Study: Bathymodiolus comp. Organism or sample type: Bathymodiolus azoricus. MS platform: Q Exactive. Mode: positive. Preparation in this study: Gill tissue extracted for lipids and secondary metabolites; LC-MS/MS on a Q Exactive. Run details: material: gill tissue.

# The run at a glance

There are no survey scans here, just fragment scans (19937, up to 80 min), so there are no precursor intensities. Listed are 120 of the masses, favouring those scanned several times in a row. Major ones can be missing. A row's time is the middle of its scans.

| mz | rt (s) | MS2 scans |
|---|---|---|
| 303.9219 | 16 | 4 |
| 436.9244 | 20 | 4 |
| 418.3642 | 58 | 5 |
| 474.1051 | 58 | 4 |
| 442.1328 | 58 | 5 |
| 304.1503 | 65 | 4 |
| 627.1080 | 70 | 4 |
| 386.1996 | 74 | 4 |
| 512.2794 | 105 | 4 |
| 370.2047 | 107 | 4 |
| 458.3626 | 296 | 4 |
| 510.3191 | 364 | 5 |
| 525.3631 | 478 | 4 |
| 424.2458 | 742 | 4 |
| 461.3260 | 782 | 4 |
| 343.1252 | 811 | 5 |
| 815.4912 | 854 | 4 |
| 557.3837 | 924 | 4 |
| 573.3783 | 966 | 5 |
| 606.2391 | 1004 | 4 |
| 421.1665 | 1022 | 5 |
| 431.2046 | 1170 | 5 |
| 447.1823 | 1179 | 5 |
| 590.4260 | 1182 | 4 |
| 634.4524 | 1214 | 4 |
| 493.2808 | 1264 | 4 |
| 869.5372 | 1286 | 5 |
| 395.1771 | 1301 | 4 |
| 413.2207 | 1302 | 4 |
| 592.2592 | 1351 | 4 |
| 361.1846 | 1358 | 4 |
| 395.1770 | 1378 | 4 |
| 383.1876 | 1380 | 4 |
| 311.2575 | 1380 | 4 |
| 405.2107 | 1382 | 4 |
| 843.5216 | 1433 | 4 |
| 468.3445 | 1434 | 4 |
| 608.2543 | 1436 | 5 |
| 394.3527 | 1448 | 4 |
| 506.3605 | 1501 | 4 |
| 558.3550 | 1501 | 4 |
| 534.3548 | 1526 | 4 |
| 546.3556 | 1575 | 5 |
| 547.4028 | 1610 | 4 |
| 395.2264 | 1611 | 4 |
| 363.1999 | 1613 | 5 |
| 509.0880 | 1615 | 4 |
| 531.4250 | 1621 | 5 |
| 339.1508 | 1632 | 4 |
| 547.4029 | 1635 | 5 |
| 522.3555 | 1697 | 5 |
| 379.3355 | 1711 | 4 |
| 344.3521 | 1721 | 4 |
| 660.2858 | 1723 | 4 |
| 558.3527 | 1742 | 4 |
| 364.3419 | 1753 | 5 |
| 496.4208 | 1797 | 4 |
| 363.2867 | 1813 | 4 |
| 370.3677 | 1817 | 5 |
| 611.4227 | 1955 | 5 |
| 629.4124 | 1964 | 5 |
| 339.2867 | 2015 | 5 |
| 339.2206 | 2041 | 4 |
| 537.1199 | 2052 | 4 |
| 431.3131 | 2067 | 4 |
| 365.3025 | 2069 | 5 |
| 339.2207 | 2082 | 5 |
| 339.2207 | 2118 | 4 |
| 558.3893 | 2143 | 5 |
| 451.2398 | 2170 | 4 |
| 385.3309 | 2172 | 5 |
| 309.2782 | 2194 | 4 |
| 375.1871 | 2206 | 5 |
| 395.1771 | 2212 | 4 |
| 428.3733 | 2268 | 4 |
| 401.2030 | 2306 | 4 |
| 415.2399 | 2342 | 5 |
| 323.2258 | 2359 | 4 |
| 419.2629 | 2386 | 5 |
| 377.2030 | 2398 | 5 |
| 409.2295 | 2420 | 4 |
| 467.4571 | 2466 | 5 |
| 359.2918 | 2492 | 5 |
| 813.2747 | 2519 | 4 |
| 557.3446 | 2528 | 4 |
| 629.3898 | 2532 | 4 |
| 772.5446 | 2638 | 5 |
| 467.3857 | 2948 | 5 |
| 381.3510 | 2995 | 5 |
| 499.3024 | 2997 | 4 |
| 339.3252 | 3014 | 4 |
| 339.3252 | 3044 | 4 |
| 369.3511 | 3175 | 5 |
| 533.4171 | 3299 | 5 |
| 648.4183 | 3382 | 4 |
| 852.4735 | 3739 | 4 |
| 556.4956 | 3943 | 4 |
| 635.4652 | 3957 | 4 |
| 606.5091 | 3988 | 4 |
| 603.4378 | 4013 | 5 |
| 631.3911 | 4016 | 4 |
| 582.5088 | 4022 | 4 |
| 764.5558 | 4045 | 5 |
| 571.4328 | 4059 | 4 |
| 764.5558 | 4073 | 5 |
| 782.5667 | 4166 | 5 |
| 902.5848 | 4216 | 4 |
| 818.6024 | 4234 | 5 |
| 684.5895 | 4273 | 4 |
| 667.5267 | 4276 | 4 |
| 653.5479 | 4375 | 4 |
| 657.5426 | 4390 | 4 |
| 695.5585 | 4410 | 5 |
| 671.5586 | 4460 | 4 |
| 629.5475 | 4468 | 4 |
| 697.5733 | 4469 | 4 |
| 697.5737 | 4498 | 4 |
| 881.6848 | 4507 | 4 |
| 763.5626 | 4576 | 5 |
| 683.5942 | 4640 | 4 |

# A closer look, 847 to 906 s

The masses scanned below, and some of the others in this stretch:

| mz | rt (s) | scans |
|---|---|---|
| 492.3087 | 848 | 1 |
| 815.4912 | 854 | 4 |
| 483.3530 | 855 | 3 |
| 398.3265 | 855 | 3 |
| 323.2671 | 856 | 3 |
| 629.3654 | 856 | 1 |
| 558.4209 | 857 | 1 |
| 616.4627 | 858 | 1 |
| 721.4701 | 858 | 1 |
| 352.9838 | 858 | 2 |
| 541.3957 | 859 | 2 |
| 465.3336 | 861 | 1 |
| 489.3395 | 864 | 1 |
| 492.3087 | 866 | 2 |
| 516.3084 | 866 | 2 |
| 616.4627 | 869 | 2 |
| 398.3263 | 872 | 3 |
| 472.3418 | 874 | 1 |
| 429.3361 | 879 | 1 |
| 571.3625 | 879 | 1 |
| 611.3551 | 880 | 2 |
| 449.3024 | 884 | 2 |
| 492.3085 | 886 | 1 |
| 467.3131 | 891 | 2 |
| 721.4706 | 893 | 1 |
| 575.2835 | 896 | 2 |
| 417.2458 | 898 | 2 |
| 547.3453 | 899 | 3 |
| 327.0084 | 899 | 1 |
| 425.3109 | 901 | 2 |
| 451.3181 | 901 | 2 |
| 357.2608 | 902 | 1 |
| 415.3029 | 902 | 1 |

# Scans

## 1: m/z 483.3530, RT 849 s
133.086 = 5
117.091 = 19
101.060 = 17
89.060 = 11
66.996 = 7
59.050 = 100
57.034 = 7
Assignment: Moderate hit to PPG (8), CC(O)COC(C)COC(C)COC(C)COC(C)COC(C)COC(C)COC(C)CO; C24H50O9 as [M+H]+. The formula is firmer than the structure. Belongs to Organic oxygen compounds / Organooxygen compounds.
Peaks: 117.091: C6H13O2+ | 59.050: C3H7O+ | 57.034: C3H5O+

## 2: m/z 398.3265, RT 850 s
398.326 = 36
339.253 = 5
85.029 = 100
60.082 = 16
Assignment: Lipid: CAR 16:1 (C23H43NO4, [M+H]+).
Peaks: 398.326: C23H44NO4+ precursor | 339.253: C20H35O4+ (loss of C3H9N) | 85.029: C4H5O2+ | 60.082: C3H10N+

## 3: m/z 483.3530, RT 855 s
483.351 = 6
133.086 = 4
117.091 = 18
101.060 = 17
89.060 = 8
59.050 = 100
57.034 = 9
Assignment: C24H50O9, [M+H]+: PPG (8) or an isomer (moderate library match). O(CC(C)OCC(C)OCC(C)O)C(C)COC(C)COC(C)COC(C)COC(C)CO. Class: Organooxygen compounds.
Peaks: 483.351: C24H51O9+ precursor | 117.091: C6H13O2+ | 59.050: C3H7O+ | 57.034: C3H5O+

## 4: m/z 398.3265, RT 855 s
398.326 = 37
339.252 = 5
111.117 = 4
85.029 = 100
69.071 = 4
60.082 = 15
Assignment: acylcarnitine; CAR 16:1; C23H43NO4; [M+H]+.
Peaks: 398.326: C23H44NO4+ precursor | 111.117: C8H15+ | 85.029: C4H5O2+ | 69.071: C5H9+ | 60.082: C3H10N+

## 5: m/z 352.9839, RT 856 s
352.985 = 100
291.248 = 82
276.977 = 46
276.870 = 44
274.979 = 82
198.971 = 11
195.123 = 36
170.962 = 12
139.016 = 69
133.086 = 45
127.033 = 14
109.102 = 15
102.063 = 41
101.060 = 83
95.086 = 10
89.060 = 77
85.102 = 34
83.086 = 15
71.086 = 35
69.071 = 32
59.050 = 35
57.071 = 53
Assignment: By mass alone: 133.086 C6H13O3+, 109.102 C8H13+, 101.060 C5H9O2+, 95.086 C7H11+, 89.060 C4H9O2+, 85.102 C6H13+, 83.086 C6H11+, 71.086 C5H11+, 69.071 C5H9+, 59.050 C3H7O+. Possible markers: 133.086 (polyethylene glycol unit), 89.060 (polyethylene glycol unit).

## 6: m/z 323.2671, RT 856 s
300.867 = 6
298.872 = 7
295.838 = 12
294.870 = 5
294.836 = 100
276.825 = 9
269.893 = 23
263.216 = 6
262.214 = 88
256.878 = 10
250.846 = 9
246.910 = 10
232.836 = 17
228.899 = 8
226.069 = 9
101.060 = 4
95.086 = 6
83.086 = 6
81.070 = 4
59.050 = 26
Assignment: By mass alone: 95.086 C7H11+, 83.086 C6H11+, 59.050 C3H7O+.

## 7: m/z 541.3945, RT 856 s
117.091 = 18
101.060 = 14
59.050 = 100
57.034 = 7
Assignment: Likely PPG (9), CC(O)COC(C)COC(C)COC(C)COC(C)COC(C)COC(C)COC(C)COC(C)CO (C27H56O10, [M+H]+). Likely class: Organooxygen compounds.
Chance of each structure for C27H56O10 [M+H]+: PPG (9), CC(O)COC(C)COC(C)COC(C)COC(C)COC(C)COC(C)COC(C)COC(C)CO 0.71 | other 0.29
Peaks: 117.091: C6H13O2+ | 101.060: C5H9O2+ | 59.050: C3H7O+ | 57.034: C3H5O+

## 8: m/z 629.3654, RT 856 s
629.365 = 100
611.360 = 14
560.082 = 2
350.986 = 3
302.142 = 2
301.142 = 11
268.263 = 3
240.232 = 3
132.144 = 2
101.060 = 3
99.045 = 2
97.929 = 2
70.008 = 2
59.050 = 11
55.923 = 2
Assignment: Tentative composition C34H54NaO9+.
Peaks: 629.365: C34H54NaO9+ precursor | 611.360: C34H52NaO8+ (loss of H2O) | 301.142: C16H22NaO4+ | 101.060: C5H9O2+ | 99.045: C5H7O2+ | 59.050: C3H7O+

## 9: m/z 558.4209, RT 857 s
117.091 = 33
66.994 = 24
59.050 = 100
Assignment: [M+NH4]+ of C27H56O10: PPG (9), CC(O)COC(C)COC(C)COC(C)COC(C)COC(C)COC(C)COC(C)COC(C)CO, or an isomer much like it.
Chance of each structure for C27H56O10 [M+NH4]+: PPG (9), CC(O)COC(C)COC(C)COC(C)COC(C)COC(C)COC(C)COC(C)COC(C)CO 0.47 | other 0.53
Peaks: 117.091: C6H13O2+ | 59.050: C3H7O+

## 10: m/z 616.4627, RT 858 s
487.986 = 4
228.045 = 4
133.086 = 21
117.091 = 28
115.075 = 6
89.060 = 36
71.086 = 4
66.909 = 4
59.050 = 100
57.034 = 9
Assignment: [M+NH4]+ of C30H62O11: PPG (10), CC(O)COC(C)COC(C)COC(C)COC(C)COC(C)COC(C)COC(C)COC(C)COC(C)CO, or an isomer much like it. Likely class: Organooxygen compounds.
Chance of each structure for C30H62O11 [M+NH4]+: PPG (10), CC(O)COC(C)COC(C)COC(C)COC(C)COC(C)COC(C)COC(C)COC(C)COC(C)CO 0.34 | other 0.66
Peaks: 133.086: C6H13O3+ | 117.091: C6H13O2+ | 115.075: C6H11O2+ | 89.060: C4H9O2+ | 71.086: C5H11+ | 59.050: C3H7O+ | 57.034: C3H5O+

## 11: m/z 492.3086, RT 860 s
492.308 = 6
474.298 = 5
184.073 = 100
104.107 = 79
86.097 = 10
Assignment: Lipid: LPC 16:2 (C24H46NO7P, [M+H]+).
Peaks: 492.308: C24H47NO7P+ precursor | 474.298: C24H45NO6P+ (loss of H2O) | 184.073: C5H15NO4P+ | 104.107: C5H14NO+ | 86.097: C5H12N+

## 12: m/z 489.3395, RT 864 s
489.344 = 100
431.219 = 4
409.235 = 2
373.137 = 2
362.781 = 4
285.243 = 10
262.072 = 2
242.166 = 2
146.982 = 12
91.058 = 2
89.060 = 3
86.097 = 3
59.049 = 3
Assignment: By mass alone: 89.060 C4H9O2+, 86.097 C5H12N+, 59.049 C3H7O+. Possible markers: 89.060 (polyethylene glycol unit), 86.097 (leucine or isoleucine immonium).

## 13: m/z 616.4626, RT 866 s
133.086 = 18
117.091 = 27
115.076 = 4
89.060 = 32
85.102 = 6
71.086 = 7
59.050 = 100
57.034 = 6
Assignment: [M+NH4]+ of C30H62O11: PPG (10), CC(O)COC(C)COC(C)COC(C)COC(C)COC(C)COC(C)COC(C)COC(C)COC(C)CO, or an isomer much like it. Likely class: Organooxygen compounds.
Chance of each structure for C30H62O11 [M+NH4]+: PPG (10), CC(O)COC(C)COC(C)COC(C)COC(C)COC(C)COC(C)COC(C)COC(C)COC(C)CO 0.34 | other 0.66
Peaks: 133.086: C6H13O3+ | 117.091: C6H13O2+ | 115.076: C6H11O2+ | 89.060: C4H9O2+ | 85.102: C6H13+ | 71.086: C5H11+ | 59.050: C3H7O+ | 57.034: C3H5O+

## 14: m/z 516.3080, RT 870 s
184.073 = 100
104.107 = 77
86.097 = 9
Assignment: lysophosphatidylcholine; LPC 18:4; C26H46NO7P; [M+H]+.
Peaks: 184.073: C5H15NO4P+ | 104.107: C5H14NO+ | 86.097: C5H12N+

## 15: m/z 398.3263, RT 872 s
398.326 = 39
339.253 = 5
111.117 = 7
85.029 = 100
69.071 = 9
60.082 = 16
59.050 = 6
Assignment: acylcarnitine; CAR 16:1; C23H43NO4; [M+H]+.
Peaks: 398.326: C23H44NO4+ precursor | 339.253: C20H35O4+ (loss of C3H9N) | 111.117: C8H15+ | 85.029: C4H5O2+ | 69.071: C5H9+ | 60.082: C3H10N+ | 59.050: C3H7O+

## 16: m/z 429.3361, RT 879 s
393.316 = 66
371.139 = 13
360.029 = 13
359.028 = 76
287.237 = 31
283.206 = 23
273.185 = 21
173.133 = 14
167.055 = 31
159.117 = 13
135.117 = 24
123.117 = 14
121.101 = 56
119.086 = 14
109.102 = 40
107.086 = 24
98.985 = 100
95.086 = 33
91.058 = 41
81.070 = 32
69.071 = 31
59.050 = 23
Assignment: Ion C28H45O3+, likely [M+H]+ of C28H44O3; structure open. Likely class: Steroids and steroid derivatives.
Peaks: 393.316: C28H41O+ (loss of 2 H2O) | 287.237: C20H31O+ | 283.206: C20H27O+ | 273.185: C18H25O2+ | 173.133: C13H17+ | 159.117: C12H15+ | 135.117: C10H15+ | 123.117: C9H15+ | 121.101: C9H13+ | 119.086: C9H11+ | 109.102: C8H13+ | 107.086: C8H11+ | 95.086: C7H11+ | 81.070: C6H9+ | 69.071: C5H9+ | 59.050: C3H7O+

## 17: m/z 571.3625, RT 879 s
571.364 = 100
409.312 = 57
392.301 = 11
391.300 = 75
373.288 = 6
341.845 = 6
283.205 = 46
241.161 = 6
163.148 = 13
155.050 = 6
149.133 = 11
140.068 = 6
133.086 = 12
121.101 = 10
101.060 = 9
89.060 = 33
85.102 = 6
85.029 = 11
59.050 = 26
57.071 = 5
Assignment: Ion C34H51O7+, likely [M+H]+ of C34H50O7; structure open.
Peaks: 571.364: C34H51O7+ precursor | 409.312: C28H41O2+ | 391.300: C28H39O+ | 283.205: C20H27O+ | 163.148: C12H19+ | 155.050: C11H7O+ | 149.133: C11H17+ | 121.101: C9H13+ | 101.060: C5H9O2+ | 85.102: C6H13+ | 85.029: C4H5O2+ | 59.050: C3H7O+ | 57.071: C4H9+

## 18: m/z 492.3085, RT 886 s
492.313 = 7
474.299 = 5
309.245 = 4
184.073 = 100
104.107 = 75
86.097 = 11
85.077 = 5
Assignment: lysophosphatidylcholine; LPC 16:2; C24H46NO7P; [M+H]+.
Peaks: 492.313: C24H47NO7P+ precursor | 474.299: C24H45NO6P+ (loss of H2O) | 184.073: C5H15NO4P+ | 104.107: C5H14NO+ | 86.097: C5H12N+

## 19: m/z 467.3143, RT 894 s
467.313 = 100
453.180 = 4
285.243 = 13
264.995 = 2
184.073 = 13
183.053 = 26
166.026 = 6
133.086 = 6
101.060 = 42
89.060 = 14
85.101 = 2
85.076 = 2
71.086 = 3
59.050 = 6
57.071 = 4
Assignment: By mass alone: 101.060 C5H9O2+, 89.060 C4H9O2+, 85.076 C4H9N2+, 71.086 C5H11+, 57.071 C4H9+. Possible markers: 89.060 (polyethylene glycol unit).

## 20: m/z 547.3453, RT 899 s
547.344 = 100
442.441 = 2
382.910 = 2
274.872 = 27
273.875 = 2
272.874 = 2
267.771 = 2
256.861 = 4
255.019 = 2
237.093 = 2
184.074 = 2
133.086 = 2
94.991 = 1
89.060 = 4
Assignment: Tentative composition C26H52NaO10+. This ion alone may not settle the call.

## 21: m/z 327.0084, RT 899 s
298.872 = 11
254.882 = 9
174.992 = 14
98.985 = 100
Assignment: Tentative composition C9H19Cl3O4P+.

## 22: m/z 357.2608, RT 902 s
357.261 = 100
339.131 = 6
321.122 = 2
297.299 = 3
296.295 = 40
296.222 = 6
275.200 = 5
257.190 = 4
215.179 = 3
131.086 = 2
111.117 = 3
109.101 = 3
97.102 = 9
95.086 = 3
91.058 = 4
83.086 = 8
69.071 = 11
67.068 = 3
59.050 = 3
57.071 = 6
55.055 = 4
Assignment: By mass alone: 131.086 C10H11+, 111.117 C8H15+, 109.101 C8H13+, 97.102 C7H13+, 95.086 C7H11+, 83.086 C6H11+, 69.071 C5H9+, 59.050 C3H7O+, 55.055 C4H7+.

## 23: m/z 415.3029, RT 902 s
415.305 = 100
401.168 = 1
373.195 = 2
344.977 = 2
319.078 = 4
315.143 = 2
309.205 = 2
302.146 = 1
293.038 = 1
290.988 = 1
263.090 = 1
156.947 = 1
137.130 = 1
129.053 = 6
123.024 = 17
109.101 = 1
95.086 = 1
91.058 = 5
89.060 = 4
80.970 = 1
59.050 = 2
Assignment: By mass alone: 109.101 C8H13+, 95.086 C7H11+, 89.060 C4H9O2+. Possible markers: 89.060 (polyethylene glycol unit).

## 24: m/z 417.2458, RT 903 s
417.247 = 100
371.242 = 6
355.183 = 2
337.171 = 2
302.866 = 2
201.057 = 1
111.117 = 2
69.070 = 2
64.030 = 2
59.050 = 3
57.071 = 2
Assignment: Neutral losses: CH2O2 to 371.242. By mass alone: 111.117 C8H15+, 69.070 C5H9+, 59.050 C3H7O+, 57.071 C4H9+.

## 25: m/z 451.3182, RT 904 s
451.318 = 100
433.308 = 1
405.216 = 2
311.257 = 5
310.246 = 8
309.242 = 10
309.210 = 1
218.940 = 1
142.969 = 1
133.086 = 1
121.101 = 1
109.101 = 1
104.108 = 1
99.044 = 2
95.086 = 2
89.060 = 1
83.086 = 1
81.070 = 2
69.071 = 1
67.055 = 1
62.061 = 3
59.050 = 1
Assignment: Neutral losses: H2O to 433.308. By mass alone: 133.086 C6H13O3+, 121.101 C9H13+, 109.101 C8H13+, 104.108 C5H14NO+, 99.044 C5H7O2+, 95.086 C7H11+, 89.060 C4H9O2+, 83.086 C6H11+, 81.070 C6H9+, 69.071 C5H9+, 67.055 C5H7+, 62.061 C2H8NO+.

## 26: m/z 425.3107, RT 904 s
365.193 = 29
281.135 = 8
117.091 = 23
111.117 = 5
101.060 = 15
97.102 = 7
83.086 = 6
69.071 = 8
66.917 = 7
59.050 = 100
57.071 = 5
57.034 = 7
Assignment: Likely PPG (7), CC(O)COC(C)COC(C)COC(C)COC(C)COC(C)COC(C)CO or a close isomer (C21H44O8, [M+H]+). Likely class: Organooxygen compounds.
Chance of each structure for C21H44O8 [M+H]+: PPG (7), CC(O)COC(C)COC(C)COC(C)COC(C)COC(C)COC(C)CO 0.26 | CC(O)COCC(C)OCC(C)OCC(C)OCC(C)OCC(C)OCC(C)O 0.06 | other 0.68
Peaks: 117.091: C6H13O2+ | 111.117: C8H15+ | 101.060: C5H9O2+ | 97.102: C7H13+ | 83.086: C6H11+ | 69.071: C5H9+ | 59.050: C3H7O+ | 57.071: C4H9+ | 57.034: C3H5O+

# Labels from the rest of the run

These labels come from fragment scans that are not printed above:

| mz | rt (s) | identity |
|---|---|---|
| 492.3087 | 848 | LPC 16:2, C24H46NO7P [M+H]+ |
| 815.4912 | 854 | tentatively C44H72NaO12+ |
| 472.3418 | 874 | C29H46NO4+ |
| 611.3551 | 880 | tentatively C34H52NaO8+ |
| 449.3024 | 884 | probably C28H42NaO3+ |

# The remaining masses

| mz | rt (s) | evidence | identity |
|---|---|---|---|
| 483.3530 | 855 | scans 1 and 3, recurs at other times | tentatively PPG (8) or an isomer, C24H50O9 [M+H]+, usually a lab contaminant (perhaps background, or a peak's tail) |
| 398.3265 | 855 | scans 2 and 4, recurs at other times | CAR 16:1, C23H43NO4 [M+H]+ (perhaps background, or a peak's tail) |
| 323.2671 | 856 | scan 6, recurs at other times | unassigned (perhaps background, or a peak's tail) |
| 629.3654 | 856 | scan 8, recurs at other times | tentatively C34H54NaO9+ (perhaps background, or a peak's tail) |
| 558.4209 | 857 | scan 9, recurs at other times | PPG (9) or an isomer, C27H56O10 [M+NH4]+, usually a lab contaminant (perhaps background, or a peak's tail) |
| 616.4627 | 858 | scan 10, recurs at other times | PPG (10) or an isomer, C30H62O11 [M+NH4]+, usually a lab contaminant (perhaps background, or a peak's tail) |
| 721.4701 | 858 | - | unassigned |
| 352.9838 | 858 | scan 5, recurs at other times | unassigned (perhaps background, or a peak's tail) |
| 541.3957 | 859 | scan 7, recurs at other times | likely PPG (9), C27H56O10 [M+H]+, usually a lab contaminant (perhaps background, or a peak's tail) |
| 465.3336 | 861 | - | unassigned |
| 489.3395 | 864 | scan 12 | unassigned |
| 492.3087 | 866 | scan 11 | LPC 16:2, C24H46NO7P [M+H]+ |
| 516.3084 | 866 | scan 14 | LPC 18:4, C26H46NO7P [M+H]+ |
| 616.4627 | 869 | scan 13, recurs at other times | PPG (10) or an isomer, C30H62O11 [M+NH4]+, usually a lab contaminant (perhaps background, or a peak's tail) |
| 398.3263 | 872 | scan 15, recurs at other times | CAR 16:1, C23H43NO4 [M+H]+ (perhaps background, or a peak's tail) |
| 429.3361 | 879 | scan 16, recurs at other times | probably C28H44O3 [M+H]+ (perhaps background, or a peak's tail) |
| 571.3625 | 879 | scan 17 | probably C34H50O7 [M+H]+ |
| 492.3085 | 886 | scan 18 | LPC 16:2, C24H46NO7P [M+H]+ |
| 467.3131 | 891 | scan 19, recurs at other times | unassigned (perhaps background, or a peak's tail) |
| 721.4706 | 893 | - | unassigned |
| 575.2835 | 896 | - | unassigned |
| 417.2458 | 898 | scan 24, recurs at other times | unassigned (perhaps background, or a peak's tail) |
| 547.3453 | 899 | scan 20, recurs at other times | tentatively C26H52NaO10+ (perhaps background, or a peak's tail) |
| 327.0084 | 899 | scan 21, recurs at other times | tentatively C9H19Cl3O4P+ (perhaps background, or a peak's tail) |
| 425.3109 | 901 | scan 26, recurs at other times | likely PPG (7) or an isomer, C21H44O8 [M+H]+, usually a lab contaminant (perhaps background, or a peak's tail) |
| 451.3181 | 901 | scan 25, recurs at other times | unassigned (perhaps background, or a peak's tail) |
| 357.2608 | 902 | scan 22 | unassigned |
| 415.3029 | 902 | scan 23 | unassigned |